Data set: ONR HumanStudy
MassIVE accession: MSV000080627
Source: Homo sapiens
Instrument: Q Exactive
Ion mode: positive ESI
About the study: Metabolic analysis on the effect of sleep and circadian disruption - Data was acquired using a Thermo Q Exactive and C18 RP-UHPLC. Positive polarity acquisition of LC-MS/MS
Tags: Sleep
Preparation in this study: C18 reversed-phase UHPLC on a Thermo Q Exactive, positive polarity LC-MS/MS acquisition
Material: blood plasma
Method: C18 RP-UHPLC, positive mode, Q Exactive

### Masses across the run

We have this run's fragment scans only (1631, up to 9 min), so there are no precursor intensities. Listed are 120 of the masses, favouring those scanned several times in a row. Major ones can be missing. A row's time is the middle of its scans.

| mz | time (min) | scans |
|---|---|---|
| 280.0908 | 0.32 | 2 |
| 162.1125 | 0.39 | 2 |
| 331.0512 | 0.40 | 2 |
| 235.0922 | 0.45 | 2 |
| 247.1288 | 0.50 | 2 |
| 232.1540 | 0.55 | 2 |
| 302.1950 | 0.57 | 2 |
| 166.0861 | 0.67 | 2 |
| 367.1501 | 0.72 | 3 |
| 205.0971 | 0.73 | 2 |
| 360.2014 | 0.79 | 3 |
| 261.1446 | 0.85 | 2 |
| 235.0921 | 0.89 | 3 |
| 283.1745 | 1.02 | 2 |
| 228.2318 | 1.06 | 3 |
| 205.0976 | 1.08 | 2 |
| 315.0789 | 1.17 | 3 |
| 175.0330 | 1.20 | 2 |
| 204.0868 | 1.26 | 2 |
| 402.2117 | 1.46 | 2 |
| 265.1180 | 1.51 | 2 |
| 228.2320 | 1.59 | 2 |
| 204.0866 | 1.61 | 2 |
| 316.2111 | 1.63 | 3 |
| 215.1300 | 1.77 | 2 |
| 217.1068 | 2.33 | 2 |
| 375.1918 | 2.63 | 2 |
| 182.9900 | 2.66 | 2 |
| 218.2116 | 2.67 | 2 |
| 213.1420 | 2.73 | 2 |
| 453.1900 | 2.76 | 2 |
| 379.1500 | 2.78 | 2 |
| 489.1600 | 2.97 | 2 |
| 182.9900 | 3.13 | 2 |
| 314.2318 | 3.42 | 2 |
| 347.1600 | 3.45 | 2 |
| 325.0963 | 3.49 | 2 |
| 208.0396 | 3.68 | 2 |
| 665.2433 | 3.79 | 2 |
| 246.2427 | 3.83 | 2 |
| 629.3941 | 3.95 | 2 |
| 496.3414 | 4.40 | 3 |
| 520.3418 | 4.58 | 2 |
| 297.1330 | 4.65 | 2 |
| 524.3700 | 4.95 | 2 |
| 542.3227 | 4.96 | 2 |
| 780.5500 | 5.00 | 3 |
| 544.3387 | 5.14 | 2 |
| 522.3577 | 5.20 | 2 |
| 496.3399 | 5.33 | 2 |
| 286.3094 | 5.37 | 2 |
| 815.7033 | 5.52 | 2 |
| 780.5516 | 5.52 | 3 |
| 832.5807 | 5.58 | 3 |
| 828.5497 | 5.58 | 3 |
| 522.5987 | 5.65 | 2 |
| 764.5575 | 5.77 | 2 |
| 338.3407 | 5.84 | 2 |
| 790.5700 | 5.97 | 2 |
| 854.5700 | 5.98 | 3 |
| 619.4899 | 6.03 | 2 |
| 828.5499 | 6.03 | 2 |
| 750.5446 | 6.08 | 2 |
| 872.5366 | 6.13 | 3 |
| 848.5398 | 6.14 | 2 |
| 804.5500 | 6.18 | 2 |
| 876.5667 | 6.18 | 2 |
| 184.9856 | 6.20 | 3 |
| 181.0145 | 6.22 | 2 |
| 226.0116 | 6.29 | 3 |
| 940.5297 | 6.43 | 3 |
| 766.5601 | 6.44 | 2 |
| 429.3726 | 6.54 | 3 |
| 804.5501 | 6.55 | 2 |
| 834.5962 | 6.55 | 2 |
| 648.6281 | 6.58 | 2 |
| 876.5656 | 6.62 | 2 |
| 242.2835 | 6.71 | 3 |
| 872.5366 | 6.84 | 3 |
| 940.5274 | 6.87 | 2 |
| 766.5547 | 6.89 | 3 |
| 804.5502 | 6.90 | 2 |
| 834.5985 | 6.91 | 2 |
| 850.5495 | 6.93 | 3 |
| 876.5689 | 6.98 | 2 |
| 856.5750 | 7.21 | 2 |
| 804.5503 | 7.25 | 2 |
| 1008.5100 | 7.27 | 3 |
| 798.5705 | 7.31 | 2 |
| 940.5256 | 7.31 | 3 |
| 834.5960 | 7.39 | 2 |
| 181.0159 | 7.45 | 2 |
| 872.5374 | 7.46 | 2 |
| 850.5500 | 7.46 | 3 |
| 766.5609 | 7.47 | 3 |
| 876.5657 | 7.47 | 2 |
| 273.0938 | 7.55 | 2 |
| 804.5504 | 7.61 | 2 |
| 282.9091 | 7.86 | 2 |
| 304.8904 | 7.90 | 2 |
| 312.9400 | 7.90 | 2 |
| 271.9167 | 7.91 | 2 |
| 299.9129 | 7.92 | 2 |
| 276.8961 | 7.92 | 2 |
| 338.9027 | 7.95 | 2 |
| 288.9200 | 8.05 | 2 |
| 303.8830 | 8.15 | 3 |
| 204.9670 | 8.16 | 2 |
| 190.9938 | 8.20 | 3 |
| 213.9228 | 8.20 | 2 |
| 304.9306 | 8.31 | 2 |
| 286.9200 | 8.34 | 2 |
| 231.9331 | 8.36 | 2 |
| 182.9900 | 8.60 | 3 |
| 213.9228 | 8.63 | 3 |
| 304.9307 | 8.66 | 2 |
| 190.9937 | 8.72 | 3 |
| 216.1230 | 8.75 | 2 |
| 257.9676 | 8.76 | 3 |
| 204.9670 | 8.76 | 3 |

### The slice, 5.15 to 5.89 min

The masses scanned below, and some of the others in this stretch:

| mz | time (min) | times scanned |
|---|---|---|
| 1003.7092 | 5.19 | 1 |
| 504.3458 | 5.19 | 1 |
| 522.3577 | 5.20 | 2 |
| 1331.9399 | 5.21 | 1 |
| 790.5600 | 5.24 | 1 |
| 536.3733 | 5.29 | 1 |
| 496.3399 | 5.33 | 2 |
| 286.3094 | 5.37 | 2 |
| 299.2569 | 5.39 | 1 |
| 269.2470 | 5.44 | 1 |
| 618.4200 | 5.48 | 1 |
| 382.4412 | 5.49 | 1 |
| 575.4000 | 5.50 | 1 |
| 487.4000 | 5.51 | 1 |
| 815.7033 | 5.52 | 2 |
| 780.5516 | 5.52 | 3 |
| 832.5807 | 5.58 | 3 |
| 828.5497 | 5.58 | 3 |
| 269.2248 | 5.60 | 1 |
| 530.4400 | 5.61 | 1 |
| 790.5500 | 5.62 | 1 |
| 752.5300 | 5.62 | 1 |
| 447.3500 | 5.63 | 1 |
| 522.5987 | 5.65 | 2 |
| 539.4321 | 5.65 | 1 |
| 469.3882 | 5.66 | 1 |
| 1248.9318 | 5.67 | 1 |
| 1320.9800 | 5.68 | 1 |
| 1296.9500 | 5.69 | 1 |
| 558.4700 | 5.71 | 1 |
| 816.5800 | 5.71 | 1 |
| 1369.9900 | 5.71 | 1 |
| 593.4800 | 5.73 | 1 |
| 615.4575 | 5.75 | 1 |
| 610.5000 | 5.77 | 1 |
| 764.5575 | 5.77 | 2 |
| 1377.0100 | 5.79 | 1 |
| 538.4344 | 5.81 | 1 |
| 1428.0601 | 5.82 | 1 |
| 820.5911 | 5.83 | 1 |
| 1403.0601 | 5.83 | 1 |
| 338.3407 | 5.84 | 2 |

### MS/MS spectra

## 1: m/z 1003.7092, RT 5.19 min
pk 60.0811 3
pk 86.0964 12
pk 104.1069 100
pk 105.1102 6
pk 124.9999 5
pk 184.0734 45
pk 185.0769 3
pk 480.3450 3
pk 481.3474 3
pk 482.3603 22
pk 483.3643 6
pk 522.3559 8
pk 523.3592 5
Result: Fragments with one fitting formula: 104.1069 C5H14NO+, 86.0964 C5H12N+. Possible markers: 104.1069 (choline).

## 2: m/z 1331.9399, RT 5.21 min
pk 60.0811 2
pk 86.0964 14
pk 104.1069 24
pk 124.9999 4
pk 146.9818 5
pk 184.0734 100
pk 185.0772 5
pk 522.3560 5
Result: Fragments with one fitting formula: 104.1069 C5H14NO+, 86.0964 C5H12N+. Possible markers: 104.1069 (choline).

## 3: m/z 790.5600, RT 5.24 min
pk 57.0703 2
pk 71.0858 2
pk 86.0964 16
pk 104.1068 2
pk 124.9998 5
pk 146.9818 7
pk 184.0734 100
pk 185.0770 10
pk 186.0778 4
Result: Ion formula probably C42H81NO10P+. This scan alone may not settle the call. (p = 0.58).
Annotated peaks: 184.0734 = C5H15NO4P+ | 124.9998 = C2H6O4P+ | 86.0964 = C5H12N+

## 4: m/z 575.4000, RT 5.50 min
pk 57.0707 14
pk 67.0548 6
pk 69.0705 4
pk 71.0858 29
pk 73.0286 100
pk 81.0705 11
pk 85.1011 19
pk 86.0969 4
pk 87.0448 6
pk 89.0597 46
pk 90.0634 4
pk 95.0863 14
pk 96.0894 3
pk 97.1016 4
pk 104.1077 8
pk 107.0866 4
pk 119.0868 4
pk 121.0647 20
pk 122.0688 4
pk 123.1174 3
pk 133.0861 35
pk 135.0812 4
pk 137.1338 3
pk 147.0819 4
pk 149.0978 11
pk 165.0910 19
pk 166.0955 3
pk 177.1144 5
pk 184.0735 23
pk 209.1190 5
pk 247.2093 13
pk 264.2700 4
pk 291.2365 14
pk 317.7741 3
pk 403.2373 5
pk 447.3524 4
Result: Fragments with one fitting formula: 104.1077 C5H14NO+, 95.0863 C7H11+, 89.0597 C4H9O2+, 87.0448 C4H7O2+, 85.1011 C6H13+, 81.0705 C6H9+, 73.0286 C3H5O2+, 71.0858 C5H11+, 67.0548 C5H7+, 57.0707 C4H9+. Possible markers: 89.0597 (polyethylene glycol unit).

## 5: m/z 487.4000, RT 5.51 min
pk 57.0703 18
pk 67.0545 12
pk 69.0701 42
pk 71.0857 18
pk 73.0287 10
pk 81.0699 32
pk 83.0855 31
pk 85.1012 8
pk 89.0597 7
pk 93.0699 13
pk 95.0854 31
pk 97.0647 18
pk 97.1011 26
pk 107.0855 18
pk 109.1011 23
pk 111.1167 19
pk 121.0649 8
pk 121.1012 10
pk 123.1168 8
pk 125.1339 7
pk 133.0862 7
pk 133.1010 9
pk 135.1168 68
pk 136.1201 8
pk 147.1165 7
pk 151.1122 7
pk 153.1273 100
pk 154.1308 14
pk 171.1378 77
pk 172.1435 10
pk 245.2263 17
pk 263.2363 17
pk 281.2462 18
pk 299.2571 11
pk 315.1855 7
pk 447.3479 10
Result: Ranked ion formulas (unconfirmed): C28H55O6+, score 0.77. Top candidate: [M+H]+ of C28H54O6. If C28H55O6+: fragments: 299.2571 C18H35O3+, 281.2462 C18H33O2+, 263.2363 C18H31O+, 245.2263 C18H29+, 171.1378 C10H19O2+, 153.1273 C10H17O+, 151.1122 C10H15O+, 147.1165 C11H15+, 135.1168 C10H15+, 133.1010 C10H13+, 123.1168 C9H15+, 121.1012 C9H13+, 121.0649 C8H9O+, 111.1167 C8H15+, 109.1011 C8H13+, 107.0855 C8H11+, 97.1011 C7H13+, 97.0647 C6H9O+, 95.0854 C7H11+, 93.0699 C7H9+, 85.1012 C6H13+, 83.0855 C6H11+, 81.0699 C6H9+, 73.0287 C3H5O2+, 71.0857 C5H11+, 69.0701 C5H9+, 67.0545 C5H7+, 57.0703 C4H9+.

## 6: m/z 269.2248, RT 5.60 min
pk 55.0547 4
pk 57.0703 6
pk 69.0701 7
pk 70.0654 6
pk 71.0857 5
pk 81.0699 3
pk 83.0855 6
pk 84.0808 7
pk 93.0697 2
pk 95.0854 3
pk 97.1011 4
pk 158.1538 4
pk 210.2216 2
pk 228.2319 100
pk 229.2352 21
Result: Fragments with one fitting formula: 83.0855 C6H11+, 71.0857 C5H11+, 69.0701 C5H9+, 57.0703 C4H9+.

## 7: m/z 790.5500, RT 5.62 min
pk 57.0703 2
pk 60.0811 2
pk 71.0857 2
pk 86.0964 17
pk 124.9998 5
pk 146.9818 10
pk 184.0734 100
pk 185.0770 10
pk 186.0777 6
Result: Tentatively the lipid PS 36:2 (C42H78NO10P, [M+H]+). The selected precursor is its M+2 isotope peak. (p = 0.65)

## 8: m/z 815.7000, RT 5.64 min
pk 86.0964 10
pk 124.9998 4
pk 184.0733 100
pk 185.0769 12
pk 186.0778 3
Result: Level 3: SM 42:1;O2 | C47H95N2O6P | [M+H]+.
Annotated peaks: 184.0733 = C5H15NO4P+ | 124.9998 = C2H6O4P+ | 86.0964 = C5H12N+

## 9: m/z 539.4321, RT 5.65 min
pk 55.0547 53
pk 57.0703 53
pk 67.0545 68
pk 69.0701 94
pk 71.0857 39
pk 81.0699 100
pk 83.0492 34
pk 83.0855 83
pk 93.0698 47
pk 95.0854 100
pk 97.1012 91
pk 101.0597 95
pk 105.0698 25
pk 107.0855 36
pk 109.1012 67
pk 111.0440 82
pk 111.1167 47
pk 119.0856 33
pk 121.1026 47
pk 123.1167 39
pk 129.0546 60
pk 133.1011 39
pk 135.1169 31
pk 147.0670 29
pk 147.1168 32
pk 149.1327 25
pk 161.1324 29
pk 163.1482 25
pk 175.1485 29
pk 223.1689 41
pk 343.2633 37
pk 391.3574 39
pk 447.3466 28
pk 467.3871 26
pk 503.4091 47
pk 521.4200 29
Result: C32H59O6+ fits the precursor's mass; [M+H]+ of C32H58O6. Structure not assigned.
Annotated peaks: 521.4200 = C32H57O5+ (loss of H2O) | 503.4091 = C32H55O4+ (loss of 2 H2O) | 467.3871 = C32H51O2+ | 391.3574 = C26H47O2+ | 223.1689 = C14H23O2+ | 175.1485 = C13H19+ | 163.1482 = C12H19+ | 161.1324 = C12H17+ | 149.1327 = C11H17+ | 147.1168 = C11H15+ | 135.1169 = C10H15+ | 133.1011 = C10H13+ | 129.0546 = C6H9O3+ | 123.1167 = C9H15+ | 119.0856 = C9H11+ | 111.1167 = C8H15+ | 111.0440 = C6H7O2+ | 109.1012 = C8H13+ | 107.0855 = C8H11+ | 105.0698 = C8H9+ | 101.0597 = C5H9O2+ | 97.1012 = C7H13+ | 95.0854 = C7H11+ | 93.0698 = C7H9+ | 83.0855 = C6H11+ | 83.0492 = C5H7O+ | 81.0699 = C6H9+ | 71.0857 = C5H11+ | 69.0701 = C5H9+ | 67.0545 = C5H7+ | 57.0703 = C4H9+ | 55.0547 = C4H7+

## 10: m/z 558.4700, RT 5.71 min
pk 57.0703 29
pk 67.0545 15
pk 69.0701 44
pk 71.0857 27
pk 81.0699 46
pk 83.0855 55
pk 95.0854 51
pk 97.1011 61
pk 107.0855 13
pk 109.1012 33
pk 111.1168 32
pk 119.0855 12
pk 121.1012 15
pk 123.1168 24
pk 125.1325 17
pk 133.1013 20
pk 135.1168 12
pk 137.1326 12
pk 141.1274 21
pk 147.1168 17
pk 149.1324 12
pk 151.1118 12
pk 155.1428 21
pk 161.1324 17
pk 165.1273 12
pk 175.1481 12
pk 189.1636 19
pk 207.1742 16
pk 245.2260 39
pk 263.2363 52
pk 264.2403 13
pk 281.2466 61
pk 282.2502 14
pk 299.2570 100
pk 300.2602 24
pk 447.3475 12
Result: Likely formula C32H60O6 ([M+NH4]+, ion C32H64NO6+). (p = 0.93). Class: Fatty Acyls.
Annotated peaks: 299.2570 = C18H35O3+ | 281.2466 = C18H33O2+ | 263.2363 = C18H31O+ | 245.2260 = C18H29+ | 207.1742 = C14H23O+ | 189.1636 = C14H21+ | 175.1481 = C13H19+ | 165.1273 = C11H17O+ | 161.1324 = C12H17+ | 155.1428 = C10H19O+ | 151.1118 = C10H15O+ | 149.1324 = C11H17+ | 147.1168 = C11H15+ | 141.1274 = C9H17O+ | 137.1326 = C10H17+ | 135.1168 = C10H15+ | 133.1013 = C10H13+ | 125.1325 = C9H17+ | 123.1168 = C9H15+ | 121.1012 = C9H13+ | 119.0855 = C9H11+ | 111.1168 = C8H15+ | 109.1012 = C8H13+ | 107.0855 = C8H11+ | 97.1011 = C7H13+ | 95.0854 = C7H11+ | 83.0855 = C6H11+ | 81.0699 = C6H9+ | 71.0857 = C5H11+ | 69.0701 = C5H9+ | 67.0545 = C5H7+ | 57.0703 = C4H9+

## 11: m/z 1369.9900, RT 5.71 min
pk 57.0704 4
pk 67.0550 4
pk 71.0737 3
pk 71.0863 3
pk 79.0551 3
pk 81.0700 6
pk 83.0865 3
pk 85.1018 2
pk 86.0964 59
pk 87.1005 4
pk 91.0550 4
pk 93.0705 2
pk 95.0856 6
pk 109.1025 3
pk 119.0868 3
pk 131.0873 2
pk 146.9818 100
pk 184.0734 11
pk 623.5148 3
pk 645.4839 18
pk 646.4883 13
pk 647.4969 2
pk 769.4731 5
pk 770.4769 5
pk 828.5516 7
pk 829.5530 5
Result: Fragments with one fitting formula: 95.0856 C7H11+, 86.0964 C5H12N+, 81.0700 C6H9+.

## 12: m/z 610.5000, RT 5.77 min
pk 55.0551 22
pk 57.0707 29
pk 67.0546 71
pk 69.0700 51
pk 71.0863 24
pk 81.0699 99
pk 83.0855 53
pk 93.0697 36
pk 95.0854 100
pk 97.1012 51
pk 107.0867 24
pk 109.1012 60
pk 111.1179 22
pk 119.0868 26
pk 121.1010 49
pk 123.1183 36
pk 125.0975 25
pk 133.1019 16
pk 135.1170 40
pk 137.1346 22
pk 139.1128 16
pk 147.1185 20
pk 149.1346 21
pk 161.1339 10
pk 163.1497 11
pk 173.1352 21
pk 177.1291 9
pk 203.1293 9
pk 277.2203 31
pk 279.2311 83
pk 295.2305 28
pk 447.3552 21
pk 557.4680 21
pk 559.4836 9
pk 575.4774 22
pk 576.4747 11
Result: Ion formula C36H68NO6+; adduct and structure open. (p = 0.92).
Annotated peaks: 576.4747 = C36H64O5+• | 295.2305 = C21H29N+• | 279.2311 = C18H31O2+ | 139.1128 = C9H15O+ | 135.1170 = C10H15+ | 133.1019 = C10H13+ | 121.1010 = C9H13+ | 111.1179 = C8H15+ | 109.1012 = C8H13+ | 107.0867 = C8H11+ | 97.1012 = C7H13+ | 95.0854 = C7H11+ | 93.0697 = C7H9+ | 83.0855 = C6H11+ | 81.0699 = C6H9+ | 71.0863 = C5H11+ | 69.0700 = C5H9+ | 67.0546 = C5H7+ | 57.0707 = C4H9+ | 55.0551 = C4H7+

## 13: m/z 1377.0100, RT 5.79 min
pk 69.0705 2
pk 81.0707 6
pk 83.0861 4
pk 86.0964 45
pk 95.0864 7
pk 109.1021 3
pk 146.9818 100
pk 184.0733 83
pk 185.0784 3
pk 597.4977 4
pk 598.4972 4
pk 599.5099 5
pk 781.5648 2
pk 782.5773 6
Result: Fragments with one fitting formula: 95.0864 C7H11+, 86.0964 C5H12N+, 81.0707 C6H9+.

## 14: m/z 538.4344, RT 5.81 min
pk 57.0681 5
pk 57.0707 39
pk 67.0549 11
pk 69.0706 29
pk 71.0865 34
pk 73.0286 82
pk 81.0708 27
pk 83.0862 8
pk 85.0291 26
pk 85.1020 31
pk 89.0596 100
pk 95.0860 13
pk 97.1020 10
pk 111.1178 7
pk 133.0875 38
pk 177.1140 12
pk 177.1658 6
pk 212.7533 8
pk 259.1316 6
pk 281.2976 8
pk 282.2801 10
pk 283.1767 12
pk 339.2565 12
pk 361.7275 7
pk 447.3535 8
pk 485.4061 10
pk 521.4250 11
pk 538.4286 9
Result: Ion formula probably C28H60NO8+. (p = 0.74).
Annotated peaks: 538.4286 = C28H60NO8+ precursor | 283.1767 = C12H27O7+ | 282.2801 = C18H36NO+ | 111.1178 = C8H15+ | 97.1020 = C7H13+ | 95.0860 = C7H11+ | 85.1020 = C6H13+ | 85.0291 = C4H5O2+ | 83.0862 = C6H11+ | 81.0708 = C6H9+ | 73.0286 = C3H5O2+ | 71.0865 = C5H11+ | 69.0706 = C5H9+ | 67.0549 = C5H7+ | 57.0707 = C4H9+

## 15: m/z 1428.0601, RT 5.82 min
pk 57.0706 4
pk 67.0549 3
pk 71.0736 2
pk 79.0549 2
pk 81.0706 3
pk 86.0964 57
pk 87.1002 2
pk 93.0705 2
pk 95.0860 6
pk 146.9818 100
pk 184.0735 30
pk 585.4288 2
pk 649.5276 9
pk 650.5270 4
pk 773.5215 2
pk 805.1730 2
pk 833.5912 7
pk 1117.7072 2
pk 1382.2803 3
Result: Fragments with one fitting formula: 95.0860 C7H11+, 86.0964 C5H12N+.

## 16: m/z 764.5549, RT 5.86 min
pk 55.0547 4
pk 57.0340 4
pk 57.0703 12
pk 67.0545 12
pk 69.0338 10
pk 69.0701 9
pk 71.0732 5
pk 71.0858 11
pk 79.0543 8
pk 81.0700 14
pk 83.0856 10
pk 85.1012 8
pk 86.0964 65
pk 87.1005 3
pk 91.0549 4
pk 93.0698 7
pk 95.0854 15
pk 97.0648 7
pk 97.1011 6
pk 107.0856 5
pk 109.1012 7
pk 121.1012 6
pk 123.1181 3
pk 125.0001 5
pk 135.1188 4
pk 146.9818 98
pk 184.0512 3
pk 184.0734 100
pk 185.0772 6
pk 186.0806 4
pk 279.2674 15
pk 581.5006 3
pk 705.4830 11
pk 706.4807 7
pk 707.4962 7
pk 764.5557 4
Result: Ion formula probably C42H80NNaO7P+. (p = 0.85).
Annotated peaks: 764.5557 = C42H80NNaO7P+ precursor | 707.4962 = C39H73NaO7P+ (loss of C3H7N) | 706.4807 = C38H70NNaO7P+ (loss of C4H10) | 705.4830 = C39H71NaO7P+ (loss of C3H9N) | 146.9818 = C2H5NaO4P+ | 121.1012 = C9H13+ | 109.1012 = C8H13+ | 107.0856 = C8H11+ | 97.1011 = C7H13+ | 97.0648 = C6H9O+ | 95.0854 = C7H11+ | 93.0698 = C7H9+ | 86.0964 = C5H12N+ | 85.1012 = C6H13+ | 83.0856 = C6H11+ | 81.0700 = C6H9+ | 79.0543 = C6H7+ | 71.0858 = C5H11+ | 69.0701 = C5H9+ | 69.0338 = C4H5O+ | 67.0545 = C5H7+ | 57.0703 = C4H9+ | 57.0340 = C3H5O+ | 55.0547 = C4H7+

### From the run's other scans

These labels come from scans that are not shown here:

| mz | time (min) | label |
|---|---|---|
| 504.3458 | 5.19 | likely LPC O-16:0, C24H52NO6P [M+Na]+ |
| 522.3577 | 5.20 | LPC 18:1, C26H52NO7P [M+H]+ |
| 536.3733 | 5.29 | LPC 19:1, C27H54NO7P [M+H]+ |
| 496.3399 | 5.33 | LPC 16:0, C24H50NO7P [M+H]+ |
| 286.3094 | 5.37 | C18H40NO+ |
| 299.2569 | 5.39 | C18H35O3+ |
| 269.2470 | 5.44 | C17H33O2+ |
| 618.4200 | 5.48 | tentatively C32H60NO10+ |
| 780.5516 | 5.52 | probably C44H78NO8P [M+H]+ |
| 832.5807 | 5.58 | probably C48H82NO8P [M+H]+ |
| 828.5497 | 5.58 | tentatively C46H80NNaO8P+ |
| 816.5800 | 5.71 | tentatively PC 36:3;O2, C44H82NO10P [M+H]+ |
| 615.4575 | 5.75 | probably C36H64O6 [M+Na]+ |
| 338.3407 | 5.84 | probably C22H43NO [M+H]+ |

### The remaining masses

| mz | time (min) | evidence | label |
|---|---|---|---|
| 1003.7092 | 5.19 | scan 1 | unknown |
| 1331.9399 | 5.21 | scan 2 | unknown |
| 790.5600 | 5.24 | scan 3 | tentatively C42H81NO10P+ |
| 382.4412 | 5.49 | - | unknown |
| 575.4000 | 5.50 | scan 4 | unknown |
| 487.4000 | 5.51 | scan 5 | unknown |
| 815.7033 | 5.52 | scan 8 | SM 42:1;O2, C47H95N2O6P [M+H]+ |
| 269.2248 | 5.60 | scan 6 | unknown |
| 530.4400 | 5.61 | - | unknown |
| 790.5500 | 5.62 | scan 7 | perhaps an isotope peak of C42H79NO10P+ |
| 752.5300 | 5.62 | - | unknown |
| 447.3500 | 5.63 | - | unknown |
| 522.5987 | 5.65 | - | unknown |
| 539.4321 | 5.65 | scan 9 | probably C32H58O6 [M+H]+ |
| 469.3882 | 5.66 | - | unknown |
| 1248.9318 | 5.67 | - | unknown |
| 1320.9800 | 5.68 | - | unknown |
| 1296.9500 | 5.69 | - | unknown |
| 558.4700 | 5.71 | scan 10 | probably C32H60O6 [M+NH4]+ |
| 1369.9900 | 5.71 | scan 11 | unknown |
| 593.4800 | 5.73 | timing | probably [M+H]+ of the molecule that gives 615.4575 (C36H64O6) |
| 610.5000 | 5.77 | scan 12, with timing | probably [M+NH4]+ of the molecule that gives 615.4575 (C36H64O6) |
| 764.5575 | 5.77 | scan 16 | tentatively C42H80NNaO7P+ |
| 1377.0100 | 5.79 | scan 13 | unknown |
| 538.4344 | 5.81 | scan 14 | tentatively C28H60NO8+ |
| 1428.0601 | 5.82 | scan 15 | unknown |
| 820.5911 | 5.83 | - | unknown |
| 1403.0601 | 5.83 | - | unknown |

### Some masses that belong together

- At 5.75 min, 3 masses probably come from one molecule, C36H64O6: 615.4575 [M+Na]+, 593.4800 [M+H]+ and 610.5000 [M+NH4]+.